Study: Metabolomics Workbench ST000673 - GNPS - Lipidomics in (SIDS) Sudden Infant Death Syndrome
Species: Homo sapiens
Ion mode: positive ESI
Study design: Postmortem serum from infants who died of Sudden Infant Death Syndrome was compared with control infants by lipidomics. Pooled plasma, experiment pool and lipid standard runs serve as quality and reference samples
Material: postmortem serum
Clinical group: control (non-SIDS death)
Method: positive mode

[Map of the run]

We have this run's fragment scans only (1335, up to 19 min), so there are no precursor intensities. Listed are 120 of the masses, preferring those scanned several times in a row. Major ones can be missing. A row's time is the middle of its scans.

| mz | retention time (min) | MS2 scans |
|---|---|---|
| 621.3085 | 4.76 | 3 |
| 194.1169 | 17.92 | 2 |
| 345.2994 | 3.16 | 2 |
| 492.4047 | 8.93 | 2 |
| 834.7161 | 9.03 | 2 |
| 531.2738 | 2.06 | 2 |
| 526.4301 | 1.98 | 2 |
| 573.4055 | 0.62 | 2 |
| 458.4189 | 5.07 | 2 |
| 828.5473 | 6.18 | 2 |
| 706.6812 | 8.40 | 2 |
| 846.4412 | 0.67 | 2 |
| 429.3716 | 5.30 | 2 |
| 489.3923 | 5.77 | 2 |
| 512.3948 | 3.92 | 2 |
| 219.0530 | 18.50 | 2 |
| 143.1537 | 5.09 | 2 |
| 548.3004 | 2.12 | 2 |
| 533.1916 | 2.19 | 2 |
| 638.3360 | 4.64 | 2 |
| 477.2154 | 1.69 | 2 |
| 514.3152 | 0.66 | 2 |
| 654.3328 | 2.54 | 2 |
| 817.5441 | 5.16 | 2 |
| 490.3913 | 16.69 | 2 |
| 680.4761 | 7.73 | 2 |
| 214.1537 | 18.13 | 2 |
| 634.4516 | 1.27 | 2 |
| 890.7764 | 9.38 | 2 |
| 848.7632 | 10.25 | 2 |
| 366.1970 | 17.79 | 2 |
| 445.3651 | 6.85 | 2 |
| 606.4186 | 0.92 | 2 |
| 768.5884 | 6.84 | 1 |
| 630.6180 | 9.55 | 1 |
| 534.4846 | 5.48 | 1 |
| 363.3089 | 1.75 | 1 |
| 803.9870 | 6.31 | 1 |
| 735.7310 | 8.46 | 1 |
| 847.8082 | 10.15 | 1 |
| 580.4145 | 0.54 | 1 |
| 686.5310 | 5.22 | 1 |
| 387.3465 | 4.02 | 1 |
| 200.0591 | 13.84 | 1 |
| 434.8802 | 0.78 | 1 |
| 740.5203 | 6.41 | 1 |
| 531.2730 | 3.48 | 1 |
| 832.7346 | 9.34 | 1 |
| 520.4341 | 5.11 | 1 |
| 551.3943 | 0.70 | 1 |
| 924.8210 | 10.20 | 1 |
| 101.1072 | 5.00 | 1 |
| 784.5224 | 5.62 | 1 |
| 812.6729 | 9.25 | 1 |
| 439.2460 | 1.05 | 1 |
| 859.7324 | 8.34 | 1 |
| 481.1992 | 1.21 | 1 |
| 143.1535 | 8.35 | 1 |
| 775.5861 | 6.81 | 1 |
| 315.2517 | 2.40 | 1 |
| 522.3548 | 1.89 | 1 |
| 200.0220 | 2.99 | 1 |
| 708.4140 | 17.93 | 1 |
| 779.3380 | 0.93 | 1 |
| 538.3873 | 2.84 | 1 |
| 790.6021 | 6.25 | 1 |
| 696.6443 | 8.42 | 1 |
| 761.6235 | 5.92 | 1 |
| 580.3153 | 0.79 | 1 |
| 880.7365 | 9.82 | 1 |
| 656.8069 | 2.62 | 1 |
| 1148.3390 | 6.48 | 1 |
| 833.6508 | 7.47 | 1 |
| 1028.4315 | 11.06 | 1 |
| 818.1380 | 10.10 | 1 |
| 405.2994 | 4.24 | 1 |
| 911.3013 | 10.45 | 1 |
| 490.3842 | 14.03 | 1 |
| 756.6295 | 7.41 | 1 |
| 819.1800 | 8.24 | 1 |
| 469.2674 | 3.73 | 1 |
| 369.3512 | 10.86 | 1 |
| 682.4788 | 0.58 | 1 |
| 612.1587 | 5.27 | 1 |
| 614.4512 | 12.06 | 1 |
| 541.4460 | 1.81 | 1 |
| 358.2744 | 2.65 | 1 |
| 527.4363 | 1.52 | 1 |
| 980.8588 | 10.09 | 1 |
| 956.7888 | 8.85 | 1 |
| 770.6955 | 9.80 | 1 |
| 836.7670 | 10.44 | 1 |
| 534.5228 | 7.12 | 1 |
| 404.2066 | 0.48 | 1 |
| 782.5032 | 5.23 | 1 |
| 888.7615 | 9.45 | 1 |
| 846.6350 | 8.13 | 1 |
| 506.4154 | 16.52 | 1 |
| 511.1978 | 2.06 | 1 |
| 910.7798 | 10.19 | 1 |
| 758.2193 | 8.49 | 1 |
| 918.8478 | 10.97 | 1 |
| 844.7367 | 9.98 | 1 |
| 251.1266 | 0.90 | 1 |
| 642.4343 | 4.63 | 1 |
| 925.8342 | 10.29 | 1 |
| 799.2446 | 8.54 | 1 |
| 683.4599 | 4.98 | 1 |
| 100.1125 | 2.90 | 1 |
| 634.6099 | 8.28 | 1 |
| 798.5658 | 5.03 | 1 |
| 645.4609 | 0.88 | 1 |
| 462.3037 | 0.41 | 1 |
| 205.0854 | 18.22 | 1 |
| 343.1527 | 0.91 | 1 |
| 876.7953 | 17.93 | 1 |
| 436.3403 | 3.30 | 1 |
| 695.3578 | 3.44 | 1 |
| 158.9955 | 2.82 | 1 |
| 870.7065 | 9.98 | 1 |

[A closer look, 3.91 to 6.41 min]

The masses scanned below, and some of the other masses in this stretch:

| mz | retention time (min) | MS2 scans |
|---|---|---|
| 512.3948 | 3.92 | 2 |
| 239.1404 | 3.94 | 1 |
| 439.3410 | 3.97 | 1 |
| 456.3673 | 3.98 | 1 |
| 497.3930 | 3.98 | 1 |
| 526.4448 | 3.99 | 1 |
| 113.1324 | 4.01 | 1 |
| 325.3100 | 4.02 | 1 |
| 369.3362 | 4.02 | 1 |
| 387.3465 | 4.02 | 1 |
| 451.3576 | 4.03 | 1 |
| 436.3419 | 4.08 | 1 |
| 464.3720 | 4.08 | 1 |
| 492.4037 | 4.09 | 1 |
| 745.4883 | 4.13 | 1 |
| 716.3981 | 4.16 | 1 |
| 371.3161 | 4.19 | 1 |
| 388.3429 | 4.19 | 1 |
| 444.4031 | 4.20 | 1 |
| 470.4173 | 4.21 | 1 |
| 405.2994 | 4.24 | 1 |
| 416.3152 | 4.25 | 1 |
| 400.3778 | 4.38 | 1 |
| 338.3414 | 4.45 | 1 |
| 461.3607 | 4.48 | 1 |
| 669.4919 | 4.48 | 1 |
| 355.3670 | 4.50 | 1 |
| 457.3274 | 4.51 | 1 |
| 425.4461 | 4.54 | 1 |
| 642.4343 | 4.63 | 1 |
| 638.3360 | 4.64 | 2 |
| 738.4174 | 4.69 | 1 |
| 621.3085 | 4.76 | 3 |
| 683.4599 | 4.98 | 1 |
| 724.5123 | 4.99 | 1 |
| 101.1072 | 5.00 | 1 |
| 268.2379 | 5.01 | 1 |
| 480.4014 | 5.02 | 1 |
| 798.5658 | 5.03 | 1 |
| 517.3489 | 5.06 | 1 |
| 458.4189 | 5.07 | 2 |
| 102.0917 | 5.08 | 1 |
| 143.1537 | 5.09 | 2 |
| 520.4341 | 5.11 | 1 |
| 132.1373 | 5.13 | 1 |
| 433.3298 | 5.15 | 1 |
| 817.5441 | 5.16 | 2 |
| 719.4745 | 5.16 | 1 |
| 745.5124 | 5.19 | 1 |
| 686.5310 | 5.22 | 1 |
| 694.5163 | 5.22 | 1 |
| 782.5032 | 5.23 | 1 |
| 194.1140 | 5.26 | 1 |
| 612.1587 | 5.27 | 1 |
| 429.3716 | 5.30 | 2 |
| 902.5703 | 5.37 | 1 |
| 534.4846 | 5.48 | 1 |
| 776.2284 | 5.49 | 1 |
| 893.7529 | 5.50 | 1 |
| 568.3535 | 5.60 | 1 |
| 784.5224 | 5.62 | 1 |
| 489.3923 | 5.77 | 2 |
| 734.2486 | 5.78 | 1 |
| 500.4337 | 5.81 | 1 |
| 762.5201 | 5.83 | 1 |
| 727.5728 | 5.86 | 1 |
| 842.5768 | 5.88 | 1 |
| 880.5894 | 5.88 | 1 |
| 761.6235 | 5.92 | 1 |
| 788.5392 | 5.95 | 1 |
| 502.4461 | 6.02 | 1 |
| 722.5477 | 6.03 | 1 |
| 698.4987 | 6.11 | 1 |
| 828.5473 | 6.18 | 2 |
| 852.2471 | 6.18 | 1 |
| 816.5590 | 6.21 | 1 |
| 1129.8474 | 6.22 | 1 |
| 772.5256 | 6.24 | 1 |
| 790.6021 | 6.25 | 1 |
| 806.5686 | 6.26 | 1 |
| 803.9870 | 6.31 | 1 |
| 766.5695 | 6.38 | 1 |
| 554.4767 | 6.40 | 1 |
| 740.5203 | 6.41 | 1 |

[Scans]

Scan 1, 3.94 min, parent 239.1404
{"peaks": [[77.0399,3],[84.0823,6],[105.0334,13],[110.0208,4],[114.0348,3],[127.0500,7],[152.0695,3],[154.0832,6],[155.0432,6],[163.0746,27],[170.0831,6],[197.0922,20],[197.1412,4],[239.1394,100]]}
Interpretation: Fragments with one fitting formula: 127.0500 C5H7N2O2+. Formula: undetermined. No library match.

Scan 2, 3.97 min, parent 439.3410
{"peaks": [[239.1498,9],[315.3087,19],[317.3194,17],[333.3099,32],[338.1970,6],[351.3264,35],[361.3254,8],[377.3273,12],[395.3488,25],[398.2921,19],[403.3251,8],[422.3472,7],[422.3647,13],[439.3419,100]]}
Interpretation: Best ion formula, uncertain: C26H47O5+.

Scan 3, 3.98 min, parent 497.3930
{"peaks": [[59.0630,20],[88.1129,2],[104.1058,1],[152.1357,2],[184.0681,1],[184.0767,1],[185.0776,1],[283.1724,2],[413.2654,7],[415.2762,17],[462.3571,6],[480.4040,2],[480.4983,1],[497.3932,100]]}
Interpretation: Ion formula C28H53N2O5+; adduct and structure open. Another ion of the same compound would help confirm this.

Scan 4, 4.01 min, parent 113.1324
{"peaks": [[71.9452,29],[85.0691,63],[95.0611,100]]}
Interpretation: Best ion formula, uncertain: C8H17+.

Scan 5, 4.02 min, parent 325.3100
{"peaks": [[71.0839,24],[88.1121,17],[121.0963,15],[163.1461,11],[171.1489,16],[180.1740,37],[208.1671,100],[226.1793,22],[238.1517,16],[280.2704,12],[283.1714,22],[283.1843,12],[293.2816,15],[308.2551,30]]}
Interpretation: Fragments with one fitting formula: 121.0963 C4H13N2O2+, 88.1121 C5H14N+. Formula: undetermined. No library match.

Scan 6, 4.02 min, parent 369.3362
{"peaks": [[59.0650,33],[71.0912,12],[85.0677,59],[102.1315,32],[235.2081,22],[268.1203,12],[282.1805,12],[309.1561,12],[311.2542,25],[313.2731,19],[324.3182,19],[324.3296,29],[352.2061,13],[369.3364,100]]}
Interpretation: Losses from the precursor: C4H8 to 313.2731. Formula: undetermined. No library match.

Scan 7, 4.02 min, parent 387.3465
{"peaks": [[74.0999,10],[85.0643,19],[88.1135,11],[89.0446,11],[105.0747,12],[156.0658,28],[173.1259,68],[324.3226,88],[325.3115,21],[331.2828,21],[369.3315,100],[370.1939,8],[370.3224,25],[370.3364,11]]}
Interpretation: Ion formula C23H47O4+; adduct and structure open. This scan alone may not settle the call.

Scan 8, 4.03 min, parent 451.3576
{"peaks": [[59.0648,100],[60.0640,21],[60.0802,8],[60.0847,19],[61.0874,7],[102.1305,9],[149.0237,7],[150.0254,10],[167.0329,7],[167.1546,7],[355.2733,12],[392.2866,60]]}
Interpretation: Losses from the precursor: C3H9N to 392.2866. Fragments with one fitting formula: 167.1546 C10H19N2+, 60.0802 C3H10N+. Formula: undetermined. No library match.

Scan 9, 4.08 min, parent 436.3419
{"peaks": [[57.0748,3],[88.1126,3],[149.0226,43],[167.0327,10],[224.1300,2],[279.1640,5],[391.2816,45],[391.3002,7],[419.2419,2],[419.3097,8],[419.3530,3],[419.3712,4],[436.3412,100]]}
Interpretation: Best ion formula, uncertain: C26H46NO4+. This scan alone may not settle the call.

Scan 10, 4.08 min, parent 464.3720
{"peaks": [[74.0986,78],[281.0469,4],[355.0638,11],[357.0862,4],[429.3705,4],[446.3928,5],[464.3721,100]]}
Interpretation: Best ion formula, uncertain: C28H50NO4+. This scan alone may not settle the call.

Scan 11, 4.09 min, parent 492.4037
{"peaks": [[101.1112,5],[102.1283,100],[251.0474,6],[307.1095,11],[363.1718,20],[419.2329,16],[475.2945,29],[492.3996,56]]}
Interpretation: Fragments with one fitting formula: 102.1283 C6H16N+. Candidate ion formulas, none certain: C30H54NO4+ 0.11. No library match.

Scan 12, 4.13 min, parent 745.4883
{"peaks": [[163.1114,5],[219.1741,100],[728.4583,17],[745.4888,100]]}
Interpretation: [M+NH4]+ of C44H61N3O6; best candidate, uncertain: CC(C)(C)c1cc(Cn2c(=O)n(Cc3cc(C(C)(C)C)c(O)c(C(C)(C)C)c3)c(=O)n(Cc3cc(C(C)(C)C)c(O)c(C(C)(C)C)c3)c2=O)ccc1O. (p = 0.67).
Structure candidates for C44H61N3O6 [M+NH4]+, most likely first: CC(C)(C)c1cc(Cn2c(=O)n(Cc3cc(C(C)(C)C)c(O)c(C(C)(C)C)c3)c(=O)n(Cc3cc(C(C)(C)C)c(O)c(C(C)(C)C)c3)c2=O)ccc1O (0.67); none of these (0.33)
Peak formulas, by exact mass: m/z 163.1114 C11H15O+; m/z 219.1741 C15H23O+; m/z 745.4888 C44H65N4O6+ precursor

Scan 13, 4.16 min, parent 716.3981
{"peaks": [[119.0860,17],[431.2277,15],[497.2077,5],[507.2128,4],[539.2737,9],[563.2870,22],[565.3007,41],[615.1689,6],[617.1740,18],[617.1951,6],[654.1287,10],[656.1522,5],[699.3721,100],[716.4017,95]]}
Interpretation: Losses from the precursor: NH3 to 699.3721. Fragments with one fitting formula: 119.0860 C9H11+. Candidate ion formulas, none certain: C46H52F2N3O2+ 0.14. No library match.

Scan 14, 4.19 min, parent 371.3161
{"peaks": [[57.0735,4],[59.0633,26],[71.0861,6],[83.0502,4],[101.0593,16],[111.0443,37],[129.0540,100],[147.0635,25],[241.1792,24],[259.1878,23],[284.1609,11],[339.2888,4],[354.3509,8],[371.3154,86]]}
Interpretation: Best ion formula, uncertain: C22H43O4+. This scan alone may not settle the call. (p = 0.54).
Peak formulas, by exact mass: m/z 71.0861 C5H11+; m/z 101.0593 C5H9O2+; m/z 111.0443 C6H7O2+; m/z 129.0540 C6H9O3+; m/z 241.1792 C14H25O3+ (loss of C8H18O); m/z 339.2888 C21H39O3+ (loss of CH4O); m/z 371.3154 C22H43O4+ precursor

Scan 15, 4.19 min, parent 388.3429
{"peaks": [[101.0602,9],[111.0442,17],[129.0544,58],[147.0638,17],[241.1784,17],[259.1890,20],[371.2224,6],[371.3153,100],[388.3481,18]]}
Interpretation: Likely Di(2-ethylhexyl) adipate, CCCCC(CC)COC(=O)CCCCC(=O)OCC(CC)CCCC (C22H42O4, [M+NH4]+). (p = 0.85). Class: Fatty Acyls.
Structure candidates for C22H42O4 [M+NH4]+, most likely first: Di(2-ethylhexyl) adipate, CCCCC(CC)COC(=O)CCCCC(=O)OCC(CC)CCCC (0.85); Dioctyl adipate, CCCCCCCCOC(=O)CCCCC(=O)OCCCCCCCC (0.07); none of these (0.08)
Peak formulas, by exact mass: m/z 101.0602 C5H9O2+; m/z 111.0442 C6H7O2+; m/z 129.0544 C6H9O3+; m/z 259.1890 C14H27O4+ (piece *OC(=O)CCCCC(=O)OCC(CC)CCCC); m/z 371.3153 C22H43O4+ (loss of NH3)

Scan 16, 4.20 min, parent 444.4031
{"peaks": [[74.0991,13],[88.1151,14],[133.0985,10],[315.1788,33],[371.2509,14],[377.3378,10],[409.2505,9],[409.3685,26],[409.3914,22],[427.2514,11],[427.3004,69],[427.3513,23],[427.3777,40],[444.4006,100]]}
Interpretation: Losses from the precursor: NH3 to 427.3777, H2O + NH3 to 409.3685. Formula: undetermined. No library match.

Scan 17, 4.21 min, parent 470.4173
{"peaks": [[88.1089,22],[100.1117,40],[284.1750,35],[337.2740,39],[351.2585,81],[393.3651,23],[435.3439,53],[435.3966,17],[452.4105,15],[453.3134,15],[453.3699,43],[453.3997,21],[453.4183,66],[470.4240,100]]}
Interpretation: Fragments with one fitting formula: 100.1117 C6H14N+. Formula: undetermined. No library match.

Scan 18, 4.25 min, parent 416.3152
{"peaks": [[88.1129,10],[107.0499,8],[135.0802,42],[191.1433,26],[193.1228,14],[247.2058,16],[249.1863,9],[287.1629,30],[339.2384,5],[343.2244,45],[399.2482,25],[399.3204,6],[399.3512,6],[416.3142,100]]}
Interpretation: Best ion formula, uncertain: C26H42NO3+. This scan alone may not settle the call. (p = 0.89).
Peak formulas, by exact mass: m/z 107.0499 C7H7O+; m/z 135.0802 C9H11O+; m/z 191.1433 C13H19O+; m/z 193.1228 C12H17O2+; m/z 247.2058 C17H27O+ (loss of C9H15NO2); m/z 287.1629 C18H23O3+ (loss of C8H19N); m/z 416.3142 C26H42NO3+ precursor

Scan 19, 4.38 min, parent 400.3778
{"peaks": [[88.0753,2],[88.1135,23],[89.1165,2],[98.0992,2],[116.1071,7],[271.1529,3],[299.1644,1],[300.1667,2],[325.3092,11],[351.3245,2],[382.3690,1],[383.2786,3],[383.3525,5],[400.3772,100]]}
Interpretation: Likely formula C24H49NO3 ([M+H]+, ion C24H50NO3+).

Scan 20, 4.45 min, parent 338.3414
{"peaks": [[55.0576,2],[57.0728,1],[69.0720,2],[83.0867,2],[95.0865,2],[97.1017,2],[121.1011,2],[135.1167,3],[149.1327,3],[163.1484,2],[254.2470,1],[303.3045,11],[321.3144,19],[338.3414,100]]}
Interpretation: Ion formula C22H44NO+; adduct and structure open. (p = 1.00). Class: Fatty Acyls.
Peak formulas, by exact mass: m/z 97.1017 C7H13+; m/z 121.1011 C9H13+; m/z 135.1167 C10H15+; m/z 149.1327 C11H17+; m/z 163.1484 C12H19+; m/z 254.2470 C16H32NO+ (loss of C6H12); m/z 303.3045 C22H39+ (loss of H2O + NH3); m/z 321.3144 C22H41O+ (loss of NH3); m/z 338.3414 C22H44NO+ precursor

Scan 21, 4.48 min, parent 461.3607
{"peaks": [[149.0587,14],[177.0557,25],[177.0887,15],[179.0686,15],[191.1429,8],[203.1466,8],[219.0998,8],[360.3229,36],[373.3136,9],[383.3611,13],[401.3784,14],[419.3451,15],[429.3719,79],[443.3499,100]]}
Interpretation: Best ion formula, uncertain: C29H49O4+. (p = 0.84).
Peak formulas, by exact mass: m/z 149.0587 C9H9O2+; m/z 191.1429 C13H19O+; m/z 443.3499 C29H47O3+ (loss of H2O)

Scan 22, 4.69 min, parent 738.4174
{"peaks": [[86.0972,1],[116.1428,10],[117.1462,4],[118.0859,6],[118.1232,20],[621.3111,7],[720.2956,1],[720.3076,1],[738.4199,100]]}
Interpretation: Fragments with one fitting formula: 118.1232 C6H16NO+, 118.0859 C5H12NO2+, 116.1428 C7H18N+, 86.0972 C5H12N+. Candidate ion formulas, none certain: C42H60NO10+ 0.19. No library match.

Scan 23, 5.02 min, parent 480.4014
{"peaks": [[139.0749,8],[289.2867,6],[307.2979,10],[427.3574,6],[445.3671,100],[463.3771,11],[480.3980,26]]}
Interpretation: Likely formula C27H55NO4 ([M+Na]+, ion C27H55NNaO4+). (p = 0.86). Class: Fatty Acyls. Another ion of the same compound would help confirm this.
Peak formulas, by exact mass: m/z 139.0749 C8H11O2+; m/z 463.3771 C27H52NaO4+ (loss of NH3); m/z 480.3980 C27H55NNaO4+ precursor

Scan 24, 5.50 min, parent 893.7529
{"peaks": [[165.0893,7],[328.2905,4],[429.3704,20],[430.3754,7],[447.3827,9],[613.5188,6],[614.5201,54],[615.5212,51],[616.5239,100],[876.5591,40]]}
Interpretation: Best ion formula, uncertain: C58H101O6+.

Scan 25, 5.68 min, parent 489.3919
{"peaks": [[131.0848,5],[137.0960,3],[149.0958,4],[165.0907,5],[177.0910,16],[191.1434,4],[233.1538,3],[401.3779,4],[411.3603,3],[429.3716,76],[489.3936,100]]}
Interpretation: Ion formula C31H53O4+; adduct and structure open. (p = 0.98).
Peak formulas, by exact mass: m/z 131.0848 C10H11+; m/z 137.0960 C9H13O+; m/z 149.0958 C10H13O+; m/z 165.0907 C10H13O2+; m/z 177.0910 C11H13O2+; m/z 191.1434 C13H19O+; m/z 233.1538 C15H21O2+; m/z 401.3779 C28H49O+ (loss of C3H4O3); m/z 411.3603 C29H47O+ (loss of C2H6O3); m/z 429.3716 C29H49O2+ (loss of C2H4O2); m/z 489.3936 C31H53O4+ precursor

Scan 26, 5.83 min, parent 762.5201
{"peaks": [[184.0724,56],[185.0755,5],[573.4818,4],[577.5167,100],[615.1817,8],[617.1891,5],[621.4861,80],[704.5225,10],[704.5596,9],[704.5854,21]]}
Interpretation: Likely formula C40H76NO10P ([M+H]+, ion C40H77NO10P+). (p = 0.95). Class: Glycerophospholipids.
Peak formulas, by exact mass: m/z 184.0724 C5H15NO4P+; m/z 577.5167 C37H69O4+ (loss of C3H8NO6P); m/z 621.4861 C34H70O7P+ (loss of C6H7NO3); m/z 704.5225 C38H75NO8P+ (loss of C2H2O2)

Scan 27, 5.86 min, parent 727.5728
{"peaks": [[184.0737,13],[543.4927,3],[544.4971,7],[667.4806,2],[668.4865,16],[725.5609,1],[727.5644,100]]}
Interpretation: Level 3: SM 36:3;O2 | C41H79N2O6P | [M+H]+. Sum composition; the individual chains are not resolved.
Peak formulas, by exact mass: m/z 184.0737 C5H15NO4P+

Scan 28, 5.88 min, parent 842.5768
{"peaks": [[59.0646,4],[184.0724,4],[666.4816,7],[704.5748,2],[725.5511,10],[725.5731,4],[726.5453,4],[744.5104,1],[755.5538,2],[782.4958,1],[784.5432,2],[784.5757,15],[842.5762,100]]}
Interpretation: Best ion formula, uncertain: C50H76N5O6+. Another ion of the same compound would help confirm this. (p = 0.67).
Peak formulas, by exact mass: m/z 725.5731 C47H73N4O2+ (loss of C3H3NO4); m/z 744.5104 C49H66N3O3+; m/z 784.5757 C48H74N5O4+ (loss of C2H2O2); m/z 842.5762 C50H76N5O6+ precursor

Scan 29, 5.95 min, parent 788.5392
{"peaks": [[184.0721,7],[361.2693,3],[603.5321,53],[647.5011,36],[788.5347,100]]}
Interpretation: phosphatidylserine; PS 36:2; C42H78NO10P; [M+H]+.
Peak formulas, by exact mass: m/z 603.5321 C39H71O4+ (loss of C3H8NO6P); m/z 647.5011 C36H72O7P+ (loss of C6H7NO3); m/z 788.5347 C42H79NO10P+ precursor

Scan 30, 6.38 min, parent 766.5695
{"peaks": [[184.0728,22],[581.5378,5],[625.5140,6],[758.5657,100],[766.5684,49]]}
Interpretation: Ion formula C44H81NO7P+; adduct and structure open. Some main peaks are unassigned, so the spectrum may be mixed.

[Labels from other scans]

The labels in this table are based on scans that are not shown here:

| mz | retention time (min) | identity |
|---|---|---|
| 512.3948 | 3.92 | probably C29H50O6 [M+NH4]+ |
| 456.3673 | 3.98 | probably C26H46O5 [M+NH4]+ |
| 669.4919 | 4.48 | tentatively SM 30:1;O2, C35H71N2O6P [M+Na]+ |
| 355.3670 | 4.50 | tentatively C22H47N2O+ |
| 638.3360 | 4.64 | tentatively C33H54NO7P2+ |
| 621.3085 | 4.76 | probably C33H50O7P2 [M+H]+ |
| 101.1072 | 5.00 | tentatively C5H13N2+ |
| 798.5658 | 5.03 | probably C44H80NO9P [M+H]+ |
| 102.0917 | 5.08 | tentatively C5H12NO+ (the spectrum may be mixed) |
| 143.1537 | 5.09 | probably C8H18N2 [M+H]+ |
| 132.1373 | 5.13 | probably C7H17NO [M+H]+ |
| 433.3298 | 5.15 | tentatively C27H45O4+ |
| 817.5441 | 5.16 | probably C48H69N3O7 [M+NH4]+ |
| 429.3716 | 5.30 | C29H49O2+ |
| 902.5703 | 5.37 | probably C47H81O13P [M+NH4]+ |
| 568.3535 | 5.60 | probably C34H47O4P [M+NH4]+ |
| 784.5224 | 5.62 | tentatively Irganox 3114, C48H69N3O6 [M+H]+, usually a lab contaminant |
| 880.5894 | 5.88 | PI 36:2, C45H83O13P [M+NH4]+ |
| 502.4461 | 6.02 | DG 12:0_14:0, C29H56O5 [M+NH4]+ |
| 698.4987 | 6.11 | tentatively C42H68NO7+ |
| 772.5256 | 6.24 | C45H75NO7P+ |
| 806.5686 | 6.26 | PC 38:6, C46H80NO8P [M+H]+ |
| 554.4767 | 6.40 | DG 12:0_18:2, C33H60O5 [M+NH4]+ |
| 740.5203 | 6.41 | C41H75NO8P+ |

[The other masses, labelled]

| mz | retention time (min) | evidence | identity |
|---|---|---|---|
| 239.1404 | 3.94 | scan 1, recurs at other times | unassigned (perhaps background, or a peak's tail) |
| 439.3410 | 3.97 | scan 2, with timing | probably [M+H]+ of the molecule that gives 456.3673 (C26H46O5) |
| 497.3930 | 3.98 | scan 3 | probably C28H53N2O5+ |
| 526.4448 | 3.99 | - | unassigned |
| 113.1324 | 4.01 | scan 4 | tentatively C8H17+ |
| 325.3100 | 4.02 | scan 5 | unassigned |
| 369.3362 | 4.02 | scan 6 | unassigned |
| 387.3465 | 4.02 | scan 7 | probably C23H47O4+ |
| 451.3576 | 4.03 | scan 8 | unassigned |
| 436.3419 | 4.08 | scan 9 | tentatively C26H46NO4+ |
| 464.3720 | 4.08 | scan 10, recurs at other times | tentatively C28H50NO4+ (perhaps background, or a peak's tail) |
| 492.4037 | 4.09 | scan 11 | unassigned |
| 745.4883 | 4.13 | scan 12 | tentatively CC(C)(C)c1cc(Cn2c(=O)n(Cc3cc(C(C)(C)C)c(O)c(C(C)(C)C)c3)c(=O)n(Cc3cc(C(C)(C)C)c(O)c(C(C)(C)C)c3)c2=O)ccc1O, C44H61N3O6 [M+NH4]+, usually a lab contaminant |
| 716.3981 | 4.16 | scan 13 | unassigned |
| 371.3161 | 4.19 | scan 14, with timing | probably [M+H]+ of the molecule that gives 388.3429 (likely Di(2-ethylhexyl) adipate), usually a lab contaminant |
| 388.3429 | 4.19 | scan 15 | likely Di(2-ethylhexyl) adipate, C22H42O4 [M+NH4]+, usually a lab contaminant |
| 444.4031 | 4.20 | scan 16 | unassigned |
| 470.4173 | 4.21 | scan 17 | unassigned |
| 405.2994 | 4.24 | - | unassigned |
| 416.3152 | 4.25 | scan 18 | tentatively C26H42NO3+ |
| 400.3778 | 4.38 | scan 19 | probably C24H49NO3 [M+H]+ |
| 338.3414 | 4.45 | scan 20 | C22H44NO+ |
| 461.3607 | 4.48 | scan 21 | tentatively C29H49O4+ |
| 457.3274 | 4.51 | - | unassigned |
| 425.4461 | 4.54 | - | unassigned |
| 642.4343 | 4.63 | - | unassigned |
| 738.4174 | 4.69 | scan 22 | unassigned |
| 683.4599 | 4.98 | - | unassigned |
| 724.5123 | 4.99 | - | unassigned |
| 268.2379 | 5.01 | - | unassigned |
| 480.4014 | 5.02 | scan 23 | probably C27H55NO4 [M+Na]+ |
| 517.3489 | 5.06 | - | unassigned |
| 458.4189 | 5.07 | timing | probably [M+H]+ of the molecule that gives 480.4014 (C27H55NO4) |
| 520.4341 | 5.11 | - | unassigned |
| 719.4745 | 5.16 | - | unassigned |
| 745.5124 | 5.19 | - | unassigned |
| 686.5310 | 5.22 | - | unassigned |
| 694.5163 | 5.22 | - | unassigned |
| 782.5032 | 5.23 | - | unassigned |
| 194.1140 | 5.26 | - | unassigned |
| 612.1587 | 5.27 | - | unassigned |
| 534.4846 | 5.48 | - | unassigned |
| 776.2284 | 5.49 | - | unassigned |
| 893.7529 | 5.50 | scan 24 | tentatively C58H101O6+ |
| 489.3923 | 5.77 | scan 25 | C31H53O4+ |
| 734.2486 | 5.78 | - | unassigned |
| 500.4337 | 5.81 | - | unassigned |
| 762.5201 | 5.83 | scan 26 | probably C40H76NO10P [M+H]+ |
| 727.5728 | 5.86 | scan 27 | SM 36:3;O2, C41H79N2O6P [M+H]+ |
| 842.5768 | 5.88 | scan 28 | tentatively C50H76N5O6+ |
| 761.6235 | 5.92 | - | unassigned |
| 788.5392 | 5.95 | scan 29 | PS 36:2, C42H78NO10P [M+H]+ |
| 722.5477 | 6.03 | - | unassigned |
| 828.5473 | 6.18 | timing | probably [M+Na]+ of the molecule that gives 806.5686 (PC 38:6) |
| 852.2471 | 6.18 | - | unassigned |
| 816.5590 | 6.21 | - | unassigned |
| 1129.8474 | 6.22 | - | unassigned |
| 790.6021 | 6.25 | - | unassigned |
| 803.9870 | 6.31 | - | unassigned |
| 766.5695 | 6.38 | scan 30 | probably C44H81NO7P+ (the spectrum may be mixed) |

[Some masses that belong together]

- At 3.98 min, 2 masses probably come from one molecule, C26H46O5: 456.3673 [M+NH4]+ and 439.3410 [M+H]+.
- At 4.19 min, 2 masses probably come from one molecule, likely Di(2-ethylhexyl) adipate (C22H42O4), usually a lab contaminant: 388.3429 [M+NH4]+ and 371.3161 [M+H]+.
- At 5.02 min, 2 masses probably come from one molecule, C27H55NO4: 480.4014 [M+Na]+ and 458.4189 [M+H]+.
- At 6.26 min, 2 masses probably come from one molecule, PC 38:6 (C46H80NO8P): 806.5686 [M+H]+ and 828.5473 [M+Na]+.